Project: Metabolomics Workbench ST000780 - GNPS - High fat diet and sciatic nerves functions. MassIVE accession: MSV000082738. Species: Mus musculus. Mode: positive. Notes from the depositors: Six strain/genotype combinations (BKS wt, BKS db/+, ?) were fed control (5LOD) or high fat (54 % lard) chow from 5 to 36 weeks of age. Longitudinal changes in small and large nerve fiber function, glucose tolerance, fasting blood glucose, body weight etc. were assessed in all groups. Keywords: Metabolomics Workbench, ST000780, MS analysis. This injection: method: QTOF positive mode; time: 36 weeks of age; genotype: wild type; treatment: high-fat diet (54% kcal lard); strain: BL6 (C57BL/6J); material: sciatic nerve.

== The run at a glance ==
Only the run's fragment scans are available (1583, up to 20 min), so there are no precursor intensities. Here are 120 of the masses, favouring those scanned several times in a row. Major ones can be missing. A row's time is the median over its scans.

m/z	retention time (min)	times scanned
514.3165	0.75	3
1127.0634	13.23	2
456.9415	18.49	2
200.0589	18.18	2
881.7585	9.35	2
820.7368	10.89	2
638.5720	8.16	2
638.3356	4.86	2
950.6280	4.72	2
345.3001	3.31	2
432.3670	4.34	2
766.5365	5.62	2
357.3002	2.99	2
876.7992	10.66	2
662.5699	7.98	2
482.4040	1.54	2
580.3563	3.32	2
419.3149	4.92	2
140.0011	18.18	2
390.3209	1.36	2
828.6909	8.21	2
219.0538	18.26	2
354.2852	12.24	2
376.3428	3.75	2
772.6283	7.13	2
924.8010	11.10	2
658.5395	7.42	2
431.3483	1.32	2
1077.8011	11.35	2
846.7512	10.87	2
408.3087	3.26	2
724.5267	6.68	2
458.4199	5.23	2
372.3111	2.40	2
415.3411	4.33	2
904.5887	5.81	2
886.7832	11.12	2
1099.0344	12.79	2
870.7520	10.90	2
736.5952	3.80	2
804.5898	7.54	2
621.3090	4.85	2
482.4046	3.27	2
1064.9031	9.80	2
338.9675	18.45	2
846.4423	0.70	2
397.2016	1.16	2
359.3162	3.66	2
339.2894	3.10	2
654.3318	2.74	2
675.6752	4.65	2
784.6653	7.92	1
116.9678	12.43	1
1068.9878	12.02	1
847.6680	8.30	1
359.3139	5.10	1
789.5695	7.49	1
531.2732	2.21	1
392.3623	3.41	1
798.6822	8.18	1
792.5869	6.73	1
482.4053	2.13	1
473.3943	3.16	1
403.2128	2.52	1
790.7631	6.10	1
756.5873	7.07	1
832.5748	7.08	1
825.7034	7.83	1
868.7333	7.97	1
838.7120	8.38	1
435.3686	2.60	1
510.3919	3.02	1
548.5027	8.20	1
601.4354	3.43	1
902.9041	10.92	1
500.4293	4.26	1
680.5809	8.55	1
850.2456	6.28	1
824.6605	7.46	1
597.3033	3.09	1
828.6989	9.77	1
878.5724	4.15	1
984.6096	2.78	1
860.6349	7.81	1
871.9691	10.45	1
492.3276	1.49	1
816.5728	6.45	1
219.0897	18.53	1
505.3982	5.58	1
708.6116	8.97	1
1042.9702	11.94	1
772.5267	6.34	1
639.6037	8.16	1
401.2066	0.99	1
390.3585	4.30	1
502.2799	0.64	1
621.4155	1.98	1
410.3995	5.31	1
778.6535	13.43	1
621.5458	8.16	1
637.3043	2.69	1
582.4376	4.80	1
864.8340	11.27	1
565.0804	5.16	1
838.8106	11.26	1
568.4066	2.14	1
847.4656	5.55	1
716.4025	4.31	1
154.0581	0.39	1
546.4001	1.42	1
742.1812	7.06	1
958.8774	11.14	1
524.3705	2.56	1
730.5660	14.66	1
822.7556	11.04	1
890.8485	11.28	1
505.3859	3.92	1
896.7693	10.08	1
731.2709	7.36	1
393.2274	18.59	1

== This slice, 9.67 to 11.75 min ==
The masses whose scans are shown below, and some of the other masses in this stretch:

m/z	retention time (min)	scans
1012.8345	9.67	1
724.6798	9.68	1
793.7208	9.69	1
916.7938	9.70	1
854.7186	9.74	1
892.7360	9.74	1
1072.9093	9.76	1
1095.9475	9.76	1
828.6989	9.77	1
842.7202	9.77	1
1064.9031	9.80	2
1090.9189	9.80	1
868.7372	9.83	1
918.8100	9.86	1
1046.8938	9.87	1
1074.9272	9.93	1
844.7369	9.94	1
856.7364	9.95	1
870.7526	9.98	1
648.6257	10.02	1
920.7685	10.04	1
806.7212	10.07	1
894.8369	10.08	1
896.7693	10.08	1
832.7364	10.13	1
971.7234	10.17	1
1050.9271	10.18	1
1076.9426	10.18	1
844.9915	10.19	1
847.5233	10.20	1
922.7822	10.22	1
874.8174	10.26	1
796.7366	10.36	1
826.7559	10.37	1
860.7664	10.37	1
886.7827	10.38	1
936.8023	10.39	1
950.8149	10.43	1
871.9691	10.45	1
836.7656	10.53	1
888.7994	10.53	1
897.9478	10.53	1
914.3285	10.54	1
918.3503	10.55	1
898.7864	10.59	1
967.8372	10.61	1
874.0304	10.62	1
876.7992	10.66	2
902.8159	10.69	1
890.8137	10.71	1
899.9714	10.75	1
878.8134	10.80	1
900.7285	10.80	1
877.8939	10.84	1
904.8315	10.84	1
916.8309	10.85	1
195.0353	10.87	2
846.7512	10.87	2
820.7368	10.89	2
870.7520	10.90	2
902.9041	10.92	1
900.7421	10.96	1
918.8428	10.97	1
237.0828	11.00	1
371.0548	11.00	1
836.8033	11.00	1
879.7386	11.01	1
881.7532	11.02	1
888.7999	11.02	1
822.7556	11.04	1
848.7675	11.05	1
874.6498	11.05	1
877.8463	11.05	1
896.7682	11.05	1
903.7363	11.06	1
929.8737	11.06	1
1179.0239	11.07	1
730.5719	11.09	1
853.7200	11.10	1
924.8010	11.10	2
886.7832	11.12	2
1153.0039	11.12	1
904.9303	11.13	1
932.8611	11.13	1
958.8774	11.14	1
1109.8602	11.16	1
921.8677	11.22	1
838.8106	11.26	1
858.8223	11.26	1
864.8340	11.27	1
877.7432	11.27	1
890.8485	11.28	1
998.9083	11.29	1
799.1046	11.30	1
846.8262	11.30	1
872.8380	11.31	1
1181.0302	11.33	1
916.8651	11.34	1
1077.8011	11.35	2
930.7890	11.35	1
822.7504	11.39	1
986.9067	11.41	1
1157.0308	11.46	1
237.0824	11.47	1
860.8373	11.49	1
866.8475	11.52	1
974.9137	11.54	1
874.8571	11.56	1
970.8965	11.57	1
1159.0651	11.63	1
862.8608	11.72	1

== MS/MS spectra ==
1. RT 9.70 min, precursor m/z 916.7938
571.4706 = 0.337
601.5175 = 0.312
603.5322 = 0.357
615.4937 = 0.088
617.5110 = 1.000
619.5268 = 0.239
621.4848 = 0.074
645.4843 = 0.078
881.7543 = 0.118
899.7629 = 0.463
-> Composition C57H106NO7+; not identified further. Estimated probability 0.99. Class: Glycerolipids.
Fragment ions: 571.4706: C37H63O4+; 601.5175: C39H69O4+; 603.5322: C39H71O4+; 617.5110: C39H69O5+; 619.5268: C39H71O5+; 881.7543: C57H101O6+ loss of H2O + NH3

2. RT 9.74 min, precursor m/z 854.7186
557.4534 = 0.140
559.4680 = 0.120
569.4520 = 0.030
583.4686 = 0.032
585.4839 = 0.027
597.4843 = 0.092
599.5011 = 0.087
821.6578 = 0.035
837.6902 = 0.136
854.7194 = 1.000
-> Composition C54H96NO6+; not identified further. Estimated probability 0.98. Class: Glycerolipids.
Fragment ions: 557.4534: C36H61O4+; 583.4686: C38H63O4+; 585.4839: C38H65O4+; 597.4843: C39H65O4+; 599.5011: C39H67O4+; 854.7194: C54H96NO6+ precursor

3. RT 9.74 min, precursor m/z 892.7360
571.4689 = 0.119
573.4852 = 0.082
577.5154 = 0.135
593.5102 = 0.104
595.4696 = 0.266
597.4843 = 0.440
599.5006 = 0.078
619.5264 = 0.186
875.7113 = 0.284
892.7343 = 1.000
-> [M+NH4]+ of TG 54:8, C57H94O6 (rule-based lipid annotation). Sum composition; the individual chains are not resolved.
Fragment ions: 571.4689: C37H63O4+; 573.4852: C37H65O4+; 577.5154: C37H69O4+; 593.5102: C37H69O5+; 595.4696: C39H63O4+; 597.4843: C39H65O4+; 599.5006: C39H67O4+; 619.5264: C39H71O5+; 875.7113: C57H95O6+ loss of NH3; 892.7343: C57H98NO6+ precursor

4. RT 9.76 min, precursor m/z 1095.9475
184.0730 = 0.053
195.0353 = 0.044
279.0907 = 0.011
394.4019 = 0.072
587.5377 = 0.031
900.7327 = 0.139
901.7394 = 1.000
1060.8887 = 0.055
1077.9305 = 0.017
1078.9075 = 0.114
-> Ion formula probably C65H128N2O8P+.
Fragment ions: 184.0730: C5H15NO4P+; 394.4019: C26H52NO+; 901.7394: C51H102N2O8P+ loss of C14H26; 1078.9075: C65H125NO8P+ loss of NH3

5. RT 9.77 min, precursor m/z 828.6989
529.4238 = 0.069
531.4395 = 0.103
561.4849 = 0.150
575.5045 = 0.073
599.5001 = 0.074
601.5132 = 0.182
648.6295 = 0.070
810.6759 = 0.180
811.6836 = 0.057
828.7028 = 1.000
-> Ion formula probably C52H94NO6+. Estimated probability 0.76.
Fragment ions: 529.4238: C34H57O4+; 531.4395: C34H59O4+; 561.4849: C36H65O4+; 575.5045: C37H67O4+; 599.5001: C39H67O4+; 648.6295: C42H82NO3+ loss of C10H12O3; 810.6759: C52H90O6+•; 811.6836: C52H91O6+ loss of NH3; 828.7028: C52H94NO6+ precursor

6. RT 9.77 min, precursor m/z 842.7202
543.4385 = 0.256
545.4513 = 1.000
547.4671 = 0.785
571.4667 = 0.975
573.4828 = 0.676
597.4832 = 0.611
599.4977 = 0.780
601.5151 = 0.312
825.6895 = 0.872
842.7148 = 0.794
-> Precursor ion composition C53H96NO6+; no structure assigned.
Fragment ions: 543.4385: C35H59O4+; 601.5151: C39H69O4+; 842.7148: C53H96NO6+ precursor

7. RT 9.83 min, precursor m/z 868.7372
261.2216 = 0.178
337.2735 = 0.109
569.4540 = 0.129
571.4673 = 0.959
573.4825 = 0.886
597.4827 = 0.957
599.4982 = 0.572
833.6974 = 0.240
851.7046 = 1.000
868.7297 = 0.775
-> Precursor ion composition C55H98NO6+; no structure assigned.
Fragment ions: 261.2216: C18H29O+; 337.2735: C21H37O3+; 569.4540: C37H61O4+; 833.6974: C55H93O5+ loss of H2O + NH3; 868.7297: C55H98NO6+ precursor

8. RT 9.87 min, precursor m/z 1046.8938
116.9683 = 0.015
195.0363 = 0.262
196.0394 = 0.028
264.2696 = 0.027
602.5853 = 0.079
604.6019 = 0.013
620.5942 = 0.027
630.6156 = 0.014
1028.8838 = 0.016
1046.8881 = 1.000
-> Composition C64H120NO9+; not identified further. This ion alone may not settle the call. Estimated probability 0.91.
Fragment ions: 264.2696: C18H34N+; 602.5853: C40H76NO2+; 604.6019: C40H78NO2+; 620.5942: C40H78NO3+; 630.6156: C42H80NO2+; 1028.8838: C64H118NO8+ loss of H2O; 1046.8881: C64H120NO9+ precursor

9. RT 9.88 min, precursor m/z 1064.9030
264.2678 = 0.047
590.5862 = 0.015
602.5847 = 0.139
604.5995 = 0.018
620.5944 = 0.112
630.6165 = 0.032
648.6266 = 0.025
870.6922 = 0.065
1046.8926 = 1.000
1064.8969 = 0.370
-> Ion C64H122NO10+, likely [M+H]+ of C64H121NO10; structure open. Estimated probability 0.98. Class: Sphingolipids.
Chance of each structure for C64H121NO10 [M+H]+: CCCCCCC=CCCCCCCCCCC(=O)OC1C(OCC(NC(=O)C(O)CCCCCCCCCCCCCCCCCCCC)C(O)C=CCCCCCCCCCCCCC)OC(CO)C(O)C1O (0.29); none of these (0.71)
Fragment ions: 264.2678: C18H34N+; 602.5847: C40H76NO2+; 620.5944: C40H78NO3+; 1046.8926: C64H120NO9+ loss of H2O; 1064.8969: C64H122NO10+ precursor

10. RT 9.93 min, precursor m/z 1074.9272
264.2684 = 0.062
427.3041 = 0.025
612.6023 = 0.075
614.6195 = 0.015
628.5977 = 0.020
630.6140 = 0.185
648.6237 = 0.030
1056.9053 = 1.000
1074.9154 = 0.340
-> Ion C66H124NO9+, likely [M+H]+ of C66H123NO9; structure open.

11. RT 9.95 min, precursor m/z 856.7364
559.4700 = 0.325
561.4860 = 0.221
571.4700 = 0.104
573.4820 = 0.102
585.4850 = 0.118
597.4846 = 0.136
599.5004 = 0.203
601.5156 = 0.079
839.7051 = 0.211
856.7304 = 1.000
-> Precursor ion composition C54H98NO6+; no structure assigned.
Fragment ions: 559.4700: C36H63O4+; 561.4860: C36H65O4+; 571.4700: C37H63O4+; 585.4850: C38H65O4+; 597.4846: C39H65O4+; 599.5004: C39H67O4+; 601.5156: C39H69O4+; 856.7304: C54H98NO6+ precursor

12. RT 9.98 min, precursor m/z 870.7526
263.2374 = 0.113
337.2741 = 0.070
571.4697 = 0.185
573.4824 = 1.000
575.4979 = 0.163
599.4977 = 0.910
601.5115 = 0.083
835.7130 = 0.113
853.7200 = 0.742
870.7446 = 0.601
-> Formula only (level 4): ion C55H100NO6+; adduct uncertain.
Fragment ions: 263.2374: C18H31O+; 337.2741: C21H37O3+; 571.4697: C37H63O4+; 835.7130: C55H95O5+ loss of H2O + NH3; 870.7446: C55H100NO6+ precursor

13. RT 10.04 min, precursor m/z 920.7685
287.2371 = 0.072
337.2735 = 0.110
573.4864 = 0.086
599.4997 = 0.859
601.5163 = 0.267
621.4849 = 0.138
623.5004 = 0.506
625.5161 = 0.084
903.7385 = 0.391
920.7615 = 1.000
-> Level 3: TG 56:8 | C59H98O6 | [M+NH4]+.
Fragment ions: 287.2371: C20H31O+; 337.2735: C21H37O3+; 573.4864: C37H65O4+; 599.4997: C39H67O4+; 601.5163: C39H69O4+; 621.4849: C41H65O4+; 623.5004: C41H67O4+; 625.5161: C41H69O4+; 903.7385: C59H99O6+ loss of NH3; 920.7615: C59H102NO6+ precursor

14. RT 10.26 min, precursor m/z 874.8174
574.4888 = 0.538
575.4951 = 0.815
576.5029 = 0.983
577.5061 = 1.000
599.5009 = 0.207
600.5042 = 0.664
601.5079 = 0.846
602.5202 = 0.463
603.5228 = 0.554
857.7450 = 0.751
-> Ion formula probably C56H108NO5+.

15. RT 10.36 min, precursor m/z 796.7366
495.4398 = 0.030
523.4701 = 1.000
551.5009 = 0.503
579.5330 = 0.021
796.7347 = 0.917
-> Ion C49H98NO6+, likely [M+NH4]+ of C49H94O6; structure open. Estimated probability 0.97. Class: Glycerolipids.
Fragment ions: 523.4701: C33H63O4+; 551.5009: C35H67O4+; 796.7347: C49H98NO6+ precursor

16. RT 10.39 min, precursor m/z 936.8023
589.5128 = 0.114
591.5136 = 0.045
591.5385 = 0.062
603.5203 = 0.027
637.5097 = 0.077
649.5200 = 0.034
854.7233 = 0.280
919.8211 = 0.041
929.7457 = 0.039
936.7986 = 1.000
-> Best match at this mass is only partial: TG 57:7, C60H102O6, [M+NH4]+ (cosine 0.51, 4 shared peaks).

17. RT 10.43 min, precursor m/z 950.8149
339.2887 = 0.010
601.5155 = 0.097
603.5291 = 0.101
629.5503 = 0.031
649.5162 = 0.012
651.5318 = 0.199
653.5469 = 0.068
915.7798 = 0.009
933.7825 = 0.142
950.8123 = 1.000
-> Composition C61H108NO6+; not identified further. Estimated probability 1.00. Class: Glycerolipids.
Fragment ions: 339.2887: C21H39O3+; 601.5155: C39H69O4+; 629.5503: C41H73O4+; 649.5162: C43H69O4+; 651.5318: C43H71O4+; 653.5469: C43H73O4+; 915.7798: C61H103O5+ loss of H2O + NH3; 950.8123: C61H108NO6+ precursor

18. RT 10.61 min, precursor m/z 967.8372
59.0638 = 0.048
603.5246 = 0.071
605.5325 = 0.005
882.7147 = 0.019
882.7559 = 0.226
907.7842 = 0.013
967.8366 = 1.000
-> Ion formula probably C61H111N2O6+. This ion alone may not settle the call. Estimated probability 0.76.
Fragment ions: 603.5246: C38H69NO4+•; 882.7559: C56H100NO6+ loss of C5H11N; 907.7842: C58H103N2O5+ loss of C3H8O; 967.8366: C61H111N2O6+ precursor

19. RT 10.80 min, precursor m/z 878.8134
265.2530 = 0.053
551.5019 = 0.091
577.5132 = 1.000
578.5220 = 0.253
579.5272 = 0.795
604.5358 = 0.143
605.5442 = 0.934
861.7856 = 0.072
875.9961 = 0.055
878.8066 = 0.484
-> Composition C55H108NO6+; not identified further. A better scan would help confirm this. Some main peaks are unassigned, so the spectrum may be mixed.

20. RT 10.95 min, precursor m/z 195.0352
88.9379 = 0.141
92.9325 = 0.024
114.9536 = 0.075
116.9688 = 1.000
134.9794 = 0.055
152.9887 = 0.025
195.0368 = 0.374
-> Likely inorganic or metal-containing ion. Estimated probability 0.80.

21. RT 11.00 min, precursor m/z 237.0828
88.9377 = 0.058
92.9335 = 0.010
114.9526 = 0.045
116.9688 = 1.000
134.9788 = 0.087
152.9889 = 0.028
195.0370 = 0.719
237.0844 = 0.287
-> Likely inorganic or metal-containing ion. Estimated probability 0.93.

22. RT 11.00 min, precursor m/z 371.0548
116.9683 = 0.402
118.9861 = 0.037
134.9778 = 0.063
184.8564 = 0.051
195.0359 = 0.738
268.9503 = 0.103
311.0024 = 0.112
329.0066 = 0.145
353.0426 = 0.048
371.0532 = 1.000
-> Likely metal adduct ion. A better scan would help confirm this. Estimated probability 0.71.

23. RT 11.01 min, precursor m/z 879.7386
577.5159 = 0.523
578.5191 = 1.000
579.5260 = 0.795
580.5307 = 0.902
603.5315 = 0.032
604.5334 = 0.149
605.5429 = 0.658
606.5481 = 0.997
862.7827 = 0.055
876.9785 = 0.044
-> Ion formula probably C57H99O6+. This ion alone may not settle the call. Some main peaks are unassigned, so the spectrum may be mixed.

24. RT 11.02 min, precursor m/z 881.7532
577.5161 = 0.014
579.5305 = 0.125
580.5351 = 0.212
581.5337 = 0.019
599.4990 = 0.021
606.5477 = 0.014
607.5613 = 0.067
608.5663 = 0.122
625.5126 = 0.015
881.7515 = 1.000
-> Composition C55H102NaO6+; not identified further. A better scan would help confirm this.

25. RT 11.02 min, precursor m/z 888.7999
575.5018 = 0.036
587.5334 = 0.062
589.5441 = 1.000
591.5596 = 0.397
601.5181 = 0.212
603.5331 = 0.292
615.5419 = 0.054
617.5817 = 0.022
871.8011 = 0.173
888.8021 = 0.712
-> Ion formula probably C56H106NO6+. Estimated probability 0.83.
Fragment ions: 601.5181: C39H69O4+; 603.5331: C39H71O4+; 871.8011: C56H105NO5+•; 888.8021: C56H106NO6+ precursor

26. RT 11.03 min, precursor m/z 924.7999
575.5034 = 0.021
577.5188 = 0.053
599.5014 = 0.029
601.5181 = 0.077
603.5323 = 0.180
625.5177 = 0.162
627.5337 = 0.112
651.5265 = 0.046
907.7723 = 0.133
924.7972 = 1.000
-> Composition C59H106NO6+; not identified further. Estimated probability 1.00. Class: Glycerolipids.
Fragment ions: 575.5034: C37H67O4+; 577.5188: C37H69O4+; 599.5014: C39H67O4+; 601.5181: C39H69O4+; 603.5323: C39H71O4+; 625.5177: C41H69O4+; 627.5337: C41H71O4+; 651.5265: C42H69NO4+•; 907.7723: C59H103O6+ loss of NH3; 924.7972: C59H106NO6+ precursor

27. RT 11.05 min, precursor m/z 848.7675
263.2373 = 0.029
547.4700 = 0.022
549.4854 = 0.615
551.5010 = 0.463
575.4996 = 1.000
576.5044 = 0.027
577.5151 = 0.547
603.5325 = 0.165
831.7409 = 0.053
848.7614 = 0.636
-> Level 3: TG 50:2 | C53H98O6 | [M+NH4]+.
Fragment ions: 549.4854: C35H65O4+; 551.5010: C35H67O4+; 575.4996: C37H67O4+; 577.5151: C37H69O4+; 603.5325: C39H71O4+; 831.7409: C53H99O6+ loss of NH3; 848.7614: C53H102NO6+ precursor

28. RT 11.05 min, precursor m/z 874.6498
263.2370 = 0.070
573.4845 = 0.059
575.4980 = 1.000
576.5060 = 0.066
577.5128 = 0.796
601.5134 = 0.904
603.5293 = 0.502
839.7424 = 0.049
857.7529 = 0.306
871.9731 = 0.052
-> Ion formula probably C48H93NO10P+. Estimated probability 0.69.
Fragment ions: 263.2370: C18H31O+; 573.4845: C37H65O4+

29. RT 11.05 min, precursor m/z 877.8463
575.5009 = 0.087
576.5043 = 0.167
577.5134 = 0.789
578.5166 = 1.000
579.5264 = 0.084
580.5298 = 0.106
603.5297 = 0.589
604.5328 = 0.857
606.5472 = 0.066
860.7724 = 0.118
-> Ion formula probably C56H110NO5+. The selected precursor is its M+1 isotope peak.

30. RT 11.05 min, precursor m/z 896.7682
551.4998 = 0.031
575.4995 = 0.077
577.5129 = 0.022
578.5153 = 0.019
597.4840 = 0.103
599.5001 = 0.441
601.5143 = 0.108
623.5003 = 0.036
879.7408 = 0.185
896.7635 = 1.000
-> Lipid: TG 54:6 (C57H98O6, [M+NH4]+). Only the total of carbons and double bonds is known.
Fragment ions: 551.4998: C35H67O4+; 575.4995: C37H67O4+; 578.5153: C36H68NO4+; 597.4840: C39H65O4+; 599.5001: C39H67O4+; 623.5003: C41H67O4+; 879.7408: C57H99O6+ loss of NH3; 896.7635: C57H102NO6+ precursor

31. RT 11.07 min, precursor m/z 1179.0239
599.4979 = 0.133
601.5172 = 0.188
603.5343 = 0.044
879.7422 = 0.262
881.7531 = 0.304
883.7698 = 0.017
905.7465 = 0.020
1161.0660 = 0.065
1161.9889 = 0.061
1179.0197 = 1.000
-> Ion formula probably C75H136NO8+. Estimated probability 0.66.
Chance of each structure for C75H132O8 [M+NH4]+: CCC=CCC=CCC=CCCCCCCCC(=O)OC(COC(=O)CCCCCCCC=CCC=CCCCCC)COC(=O)CCCCCC(CCCCCCCCCCC)OC(=O)CCCCCCCC=CCCCCCCCC (in silico) (0.11); none of these (0.89)
Fragment ions: 879.7422: C57H99O6+; 881.7531: C57H101O6+; 883.7698: C57H103O6+; 1179.0197: C75H136NO8+ precursor

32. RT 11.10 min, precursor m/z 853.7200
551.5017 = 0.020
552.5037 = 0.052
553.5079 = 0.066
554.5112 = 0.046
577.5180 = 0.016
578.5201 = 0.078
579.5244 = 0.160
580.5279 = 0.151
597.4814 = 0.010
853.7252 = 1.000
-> Comes out with scan 27, and the two masses fit one molecule, C53H98O6, as [M+NH4]+ there and [M+Na]+ here. So this ion is probably C53H98NaO6+.

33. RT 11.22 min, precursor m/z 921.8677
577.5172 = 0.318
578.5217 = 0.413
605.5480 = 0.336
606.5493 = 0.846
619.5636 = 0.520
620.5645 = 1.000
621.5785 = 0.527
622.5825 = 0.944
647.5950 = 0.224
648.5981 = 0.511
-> Composition C58H114NO6+; not identified further. Estimated probability 0.92. Class: Glycerolipids. The selected precursor is its M+1 isotope peak.

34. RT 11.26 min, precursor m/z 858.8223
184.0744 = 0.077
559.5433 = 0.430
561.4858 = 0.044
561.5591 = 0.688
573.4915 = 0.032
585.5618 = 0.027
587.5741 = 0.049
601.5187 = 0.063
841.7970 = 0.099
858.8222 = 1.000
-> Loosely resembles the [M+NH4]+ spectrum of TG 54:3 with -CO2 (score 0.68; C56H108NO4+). Neutral losses: NH3 to 841.7970.

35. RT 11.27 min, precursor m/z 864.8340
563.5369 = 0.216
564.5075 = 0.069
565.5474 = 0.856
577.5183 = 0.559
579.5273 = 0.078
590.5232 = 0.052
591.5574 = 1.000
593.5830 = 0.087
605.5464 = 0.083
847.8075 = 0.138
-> Ion formula probably C55H110NO5+.

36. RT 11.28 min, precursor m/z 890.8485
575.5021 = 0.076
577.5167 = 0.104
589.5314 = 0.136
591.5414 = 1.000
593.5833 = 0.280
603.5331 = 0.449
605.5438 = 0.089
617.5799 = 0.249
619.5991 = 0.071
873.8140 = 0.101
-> Composition C57H112NO5+; not identified further. A better scan would help confirm this.

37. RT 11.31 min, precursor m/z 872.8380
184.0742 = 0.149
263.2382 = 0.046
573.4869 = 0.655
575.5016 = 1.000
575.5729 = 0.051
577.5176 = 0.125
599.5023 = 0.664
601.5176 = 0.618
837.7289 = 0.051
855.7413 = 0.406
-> Ion formula probably C57H110NO4+. This ion alone may not settle the call.

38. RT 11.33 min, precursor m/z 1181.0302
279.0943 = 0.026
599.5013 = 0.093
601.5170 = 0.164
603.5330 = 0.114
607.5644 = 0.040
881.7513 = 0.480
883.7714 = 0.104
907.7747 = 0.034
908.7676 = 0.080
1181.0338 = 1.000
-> Ion formula probably C75H138NO8+. Estimated probability 0.65. Class: Glycerolipids.
Fragment ions: 881.7513: C56H99NO6+•; 883.7714: C57H103O6+; 907.7747: C59H103O6+; 908.7676: C58H102NO6+; 1181.0338: C75H138NO8+ precursor

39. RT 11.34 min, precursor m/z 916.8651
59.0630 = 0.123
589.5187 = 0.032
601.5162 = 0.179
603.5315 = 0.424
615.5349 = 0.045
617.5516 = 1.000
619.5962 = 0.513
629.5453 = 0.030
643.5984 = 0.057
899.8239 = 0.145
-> Ion formula probably C59H114NO5+.
Fragment ions: 603.5315: C39H71O4+; 617.5516: C40H73O4+; 643.5984: C43H79O3+

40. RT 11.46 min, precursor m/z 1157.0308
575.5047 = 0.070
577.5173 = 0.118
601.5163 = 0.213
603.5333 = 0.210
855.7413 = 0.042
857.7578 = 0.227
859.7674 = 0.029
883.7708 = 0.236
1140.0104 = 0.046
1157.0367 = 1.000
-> Ion C73H138NO8+, likely [M+NH4]+ of C73H134O8; structure open.

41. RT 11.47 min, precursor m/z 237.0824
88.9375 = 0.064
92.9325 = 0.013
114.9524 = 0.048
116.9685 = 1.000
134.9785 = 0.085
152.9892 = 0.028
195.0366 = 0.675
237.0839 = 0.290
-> Likely inorganic or metal-containing ion. Estimated probability 0.93.

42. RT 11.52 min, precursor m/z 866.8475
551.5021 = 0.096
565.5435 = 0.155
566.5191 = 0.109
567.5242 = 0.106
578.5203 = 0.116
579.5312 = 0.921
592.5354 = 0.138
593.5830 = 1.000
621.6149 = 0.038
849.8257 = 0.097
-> Ion formula probably C55H112NO5+. A better scan would help confirm this.

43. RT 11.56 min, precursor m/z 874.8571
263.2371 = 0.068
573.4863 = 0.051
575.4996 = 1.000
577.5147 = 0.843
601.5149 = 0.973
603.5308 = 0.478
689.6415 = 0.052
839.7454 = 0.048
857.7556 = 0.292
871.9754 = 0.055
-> Ion formula probably C57H112NO4+. This ion alone may not settle the call. Some main peaks are unassigned, so the spectrum may be mixed.

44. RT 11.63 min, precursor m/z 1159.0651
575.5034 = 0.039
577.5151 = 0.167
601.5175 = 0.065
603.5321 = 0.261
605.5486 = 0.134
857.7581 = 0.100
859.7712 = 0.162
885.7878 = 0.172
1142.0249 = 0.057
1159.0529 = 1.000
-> Composition C73H140NO8+; not identified further.

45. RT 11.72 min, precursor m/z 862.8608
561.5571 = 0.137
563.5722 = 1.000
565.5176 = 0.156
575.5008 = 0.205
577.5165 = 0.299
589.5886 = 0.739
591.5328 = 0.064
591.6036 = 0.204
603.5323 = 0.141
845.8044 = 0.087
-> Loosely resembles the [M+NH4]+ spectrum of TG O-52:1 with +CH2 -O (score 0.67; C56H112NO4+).

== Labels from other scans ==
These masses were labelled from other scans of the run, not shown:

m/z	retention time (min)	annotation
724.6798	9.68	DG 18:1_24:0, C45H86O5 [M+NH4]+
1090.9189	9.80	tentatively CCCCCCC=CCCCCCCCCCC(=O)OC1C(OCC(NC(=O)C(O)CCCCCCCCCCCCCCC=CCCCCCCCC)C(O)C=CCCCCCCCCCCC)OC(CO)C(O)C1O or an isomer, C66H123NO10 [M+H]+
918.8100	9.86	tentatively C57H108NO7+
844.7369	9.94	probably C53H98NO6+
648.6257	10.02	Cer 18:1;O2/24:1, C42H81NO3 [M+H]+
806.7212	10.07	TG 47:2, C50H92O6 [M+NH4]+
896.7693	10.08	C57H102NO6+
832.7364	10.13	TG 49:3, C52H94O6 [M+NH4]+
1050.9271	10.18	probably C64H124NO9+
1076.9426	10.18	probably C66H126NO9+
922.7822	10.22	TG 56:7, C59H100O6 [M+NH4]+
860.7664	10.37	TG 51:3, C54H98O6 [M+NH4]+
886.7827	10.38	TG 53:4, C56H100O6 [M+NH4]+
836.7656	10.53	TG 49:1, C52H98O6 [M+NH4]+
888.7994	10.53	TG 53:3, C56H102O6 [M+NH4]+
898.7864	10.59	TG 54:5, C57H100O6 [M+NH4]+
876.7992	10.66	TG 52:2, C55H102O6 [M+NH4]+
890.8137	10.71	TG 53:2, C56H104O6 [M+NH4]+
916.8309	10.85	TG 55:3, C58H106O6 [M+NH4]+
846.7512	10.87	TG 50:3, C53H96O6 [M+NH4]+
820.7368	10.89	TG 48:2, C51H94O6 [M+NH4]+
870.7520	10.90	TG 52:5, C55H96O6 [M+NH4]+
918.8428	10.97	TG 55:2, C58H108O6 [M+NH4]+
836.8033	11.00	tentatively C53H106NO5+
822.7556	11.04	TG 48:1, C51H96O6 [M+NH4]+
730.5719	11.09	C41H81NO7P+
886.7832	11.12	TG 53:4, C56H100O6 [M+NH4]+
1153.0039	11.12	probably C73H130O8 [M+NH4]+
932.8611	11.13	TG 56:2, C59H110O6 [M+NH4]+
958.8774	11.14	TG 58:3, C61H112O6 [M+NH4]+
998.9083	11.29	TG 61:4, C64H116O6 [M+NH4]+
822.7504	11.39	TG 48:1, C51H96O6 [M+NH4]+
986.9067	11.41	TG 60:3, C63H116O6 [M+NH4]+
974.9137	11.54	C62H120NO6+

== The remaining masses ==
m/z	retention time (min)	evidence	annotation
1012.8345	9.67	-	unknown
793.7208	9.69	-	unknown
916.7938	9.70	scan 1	C57H106NO7+
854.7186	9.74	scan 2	C54H96NO6+
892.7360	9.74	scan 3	TG 54:8, C57H94O6 [M+NH4]+
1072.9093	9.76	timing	probably [M+H-H2O]+ of the molecule that gives 1090.9189 (C66H123NO10)
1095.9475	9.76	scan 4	tentatively C65H128N2O8P+
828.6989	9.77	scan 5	tentatively C52H94NO6+
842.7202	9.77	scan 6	C53H96NO6+
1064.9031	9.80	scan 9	probably C64H121NO10 [M+H]+
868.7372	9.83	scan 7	C55H98NO6+
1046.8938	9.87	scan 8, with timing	probably [M+H-H2O]+ of the molecule that gives 1064.9031 (C64H121NO10)
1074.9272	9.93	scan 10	probably C66H123NO9 [M+H]+
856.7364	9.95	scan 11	C54H98NO6+
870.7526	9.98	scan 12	C55H100NO6+
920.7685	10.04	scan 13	TG 56:8, C59H98O6 [M+NH4]+
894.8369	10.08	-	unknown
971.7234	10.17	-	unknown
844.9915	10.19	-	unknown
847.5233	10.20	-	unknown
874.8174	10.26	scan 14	tentatively C56H108NO5+
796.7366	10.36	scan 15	probably C49H94O6 [M+NH4]+
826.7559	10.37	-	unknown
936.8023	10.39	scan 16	unknown
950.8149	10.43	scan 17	C61H108NO6+
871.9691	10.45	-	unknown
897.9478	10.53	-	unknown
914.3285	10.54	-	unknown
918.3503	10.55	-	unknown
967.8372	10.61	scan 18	tentatively C61H111N2O6+
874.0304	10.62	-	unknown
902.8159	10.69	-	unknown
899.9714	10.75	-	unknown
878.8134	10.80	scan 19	probably C55H108NO6+ (the spectrum may be mixed)
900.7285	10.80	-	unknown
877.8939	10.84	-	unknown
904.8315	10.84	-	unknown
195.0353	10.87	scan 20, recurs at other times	probably an inorganic or metal-containing ion (perhaps background, or a peak's tail)
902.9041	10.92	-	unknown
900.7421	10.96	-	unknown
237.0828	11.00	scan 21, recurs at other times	probably an inorganic or metal-containing ion (perhaps background, or a peak's tail)
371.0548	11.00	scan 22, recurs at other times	probably a metal adduct ion (perhaps background, or a peak's tail)
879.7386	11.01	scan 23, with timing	probably [M+H]+ of the molecule that gives 896.7682 (TG 54:6)
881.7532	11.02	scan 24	probably C55H102NaO6+
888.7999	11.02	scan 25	tentatively C56H106NO6+
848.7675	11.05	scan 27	TG 50:2, C53H98O6 [M+NH4]+
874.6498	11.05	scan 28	tentatively C48H93NO10P+
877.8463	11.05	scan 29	perhaps an isotope peak of C56H110NO5+
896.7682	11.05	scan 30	TG 54:6, C57H98O6 [M+NH4]+
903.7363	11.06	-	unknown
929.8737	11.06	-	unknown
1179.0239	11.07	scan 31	tentatively C75H136NO8+
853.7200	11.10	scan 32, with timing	probably [M+Na]+ of the molecule that gives 848.7675 (TG 50:2)
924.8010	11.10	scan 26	C59H106NO6+
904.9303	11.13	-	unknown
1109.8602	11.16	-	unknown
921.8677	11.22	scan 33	perhaps an isotope peak of C58H114NO6+
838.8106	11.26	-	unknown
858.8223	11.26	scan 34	unknown
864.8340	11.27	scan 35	tentatively C55H110NO5+
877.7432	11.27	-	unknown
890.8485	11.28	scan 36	probably C57H112NO5+
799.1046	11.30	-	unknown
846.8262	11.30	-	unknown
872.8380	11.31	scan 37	tentatively C57H110NO4+
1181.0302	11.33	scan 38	tentatively C75H138NO8+
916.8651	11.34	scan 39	tentatively C59H114NO5+
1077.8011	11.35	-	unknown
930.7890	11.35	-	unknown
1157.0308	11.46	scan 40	probably C73H134O8 [M+NH4]+
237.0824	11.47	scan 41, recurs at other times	probably an inorganic or metal-containing ion (perhaps background, or a peak's tail)
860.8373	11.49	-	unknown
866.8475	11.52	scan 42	tentatively C55H112NO5+
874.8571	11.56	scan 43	tentatively C57H112NO4+ (the spectrum may be mixed)
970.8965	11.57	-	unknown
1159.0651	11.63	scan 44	probably C73H140NO8+
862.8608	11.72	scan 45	unknown

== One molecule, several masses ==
- At 9.80 min, 2 masses probably come from one molecule, C64H121NO10: 1064.9031 [M+H]+ and 1046.8938 [M+H-H2O]+.
- At 9.80 min, 2 masses probably come from one molecule, tentatively CCCCCCC=CCCCCCCCCCC(=O)OC1C(OCC(NC(=O)C(O)CCCCCCCCCCCCCCC=CCCCCCCCC)C(O)C=CCCCCCCCCCCC)OC(CO)C(O)C1O or an isomer (C66H123NO10): 1090.9189 [M+H]+ and 1072.9093 [M+H-H2O]+.
- At 11.05 min, 2 masses probably come from one molecule, TG 50:2 (C53H98O6): 848.7675 [M+NH4]+ and 853.7200 [M+Na]+.
- At 11.05 min, 2 masses probably come from one molecule, TG 54:6 (C57H98O6): 896.7682 [M+NH4]+ and 879.7386 [M+H]+.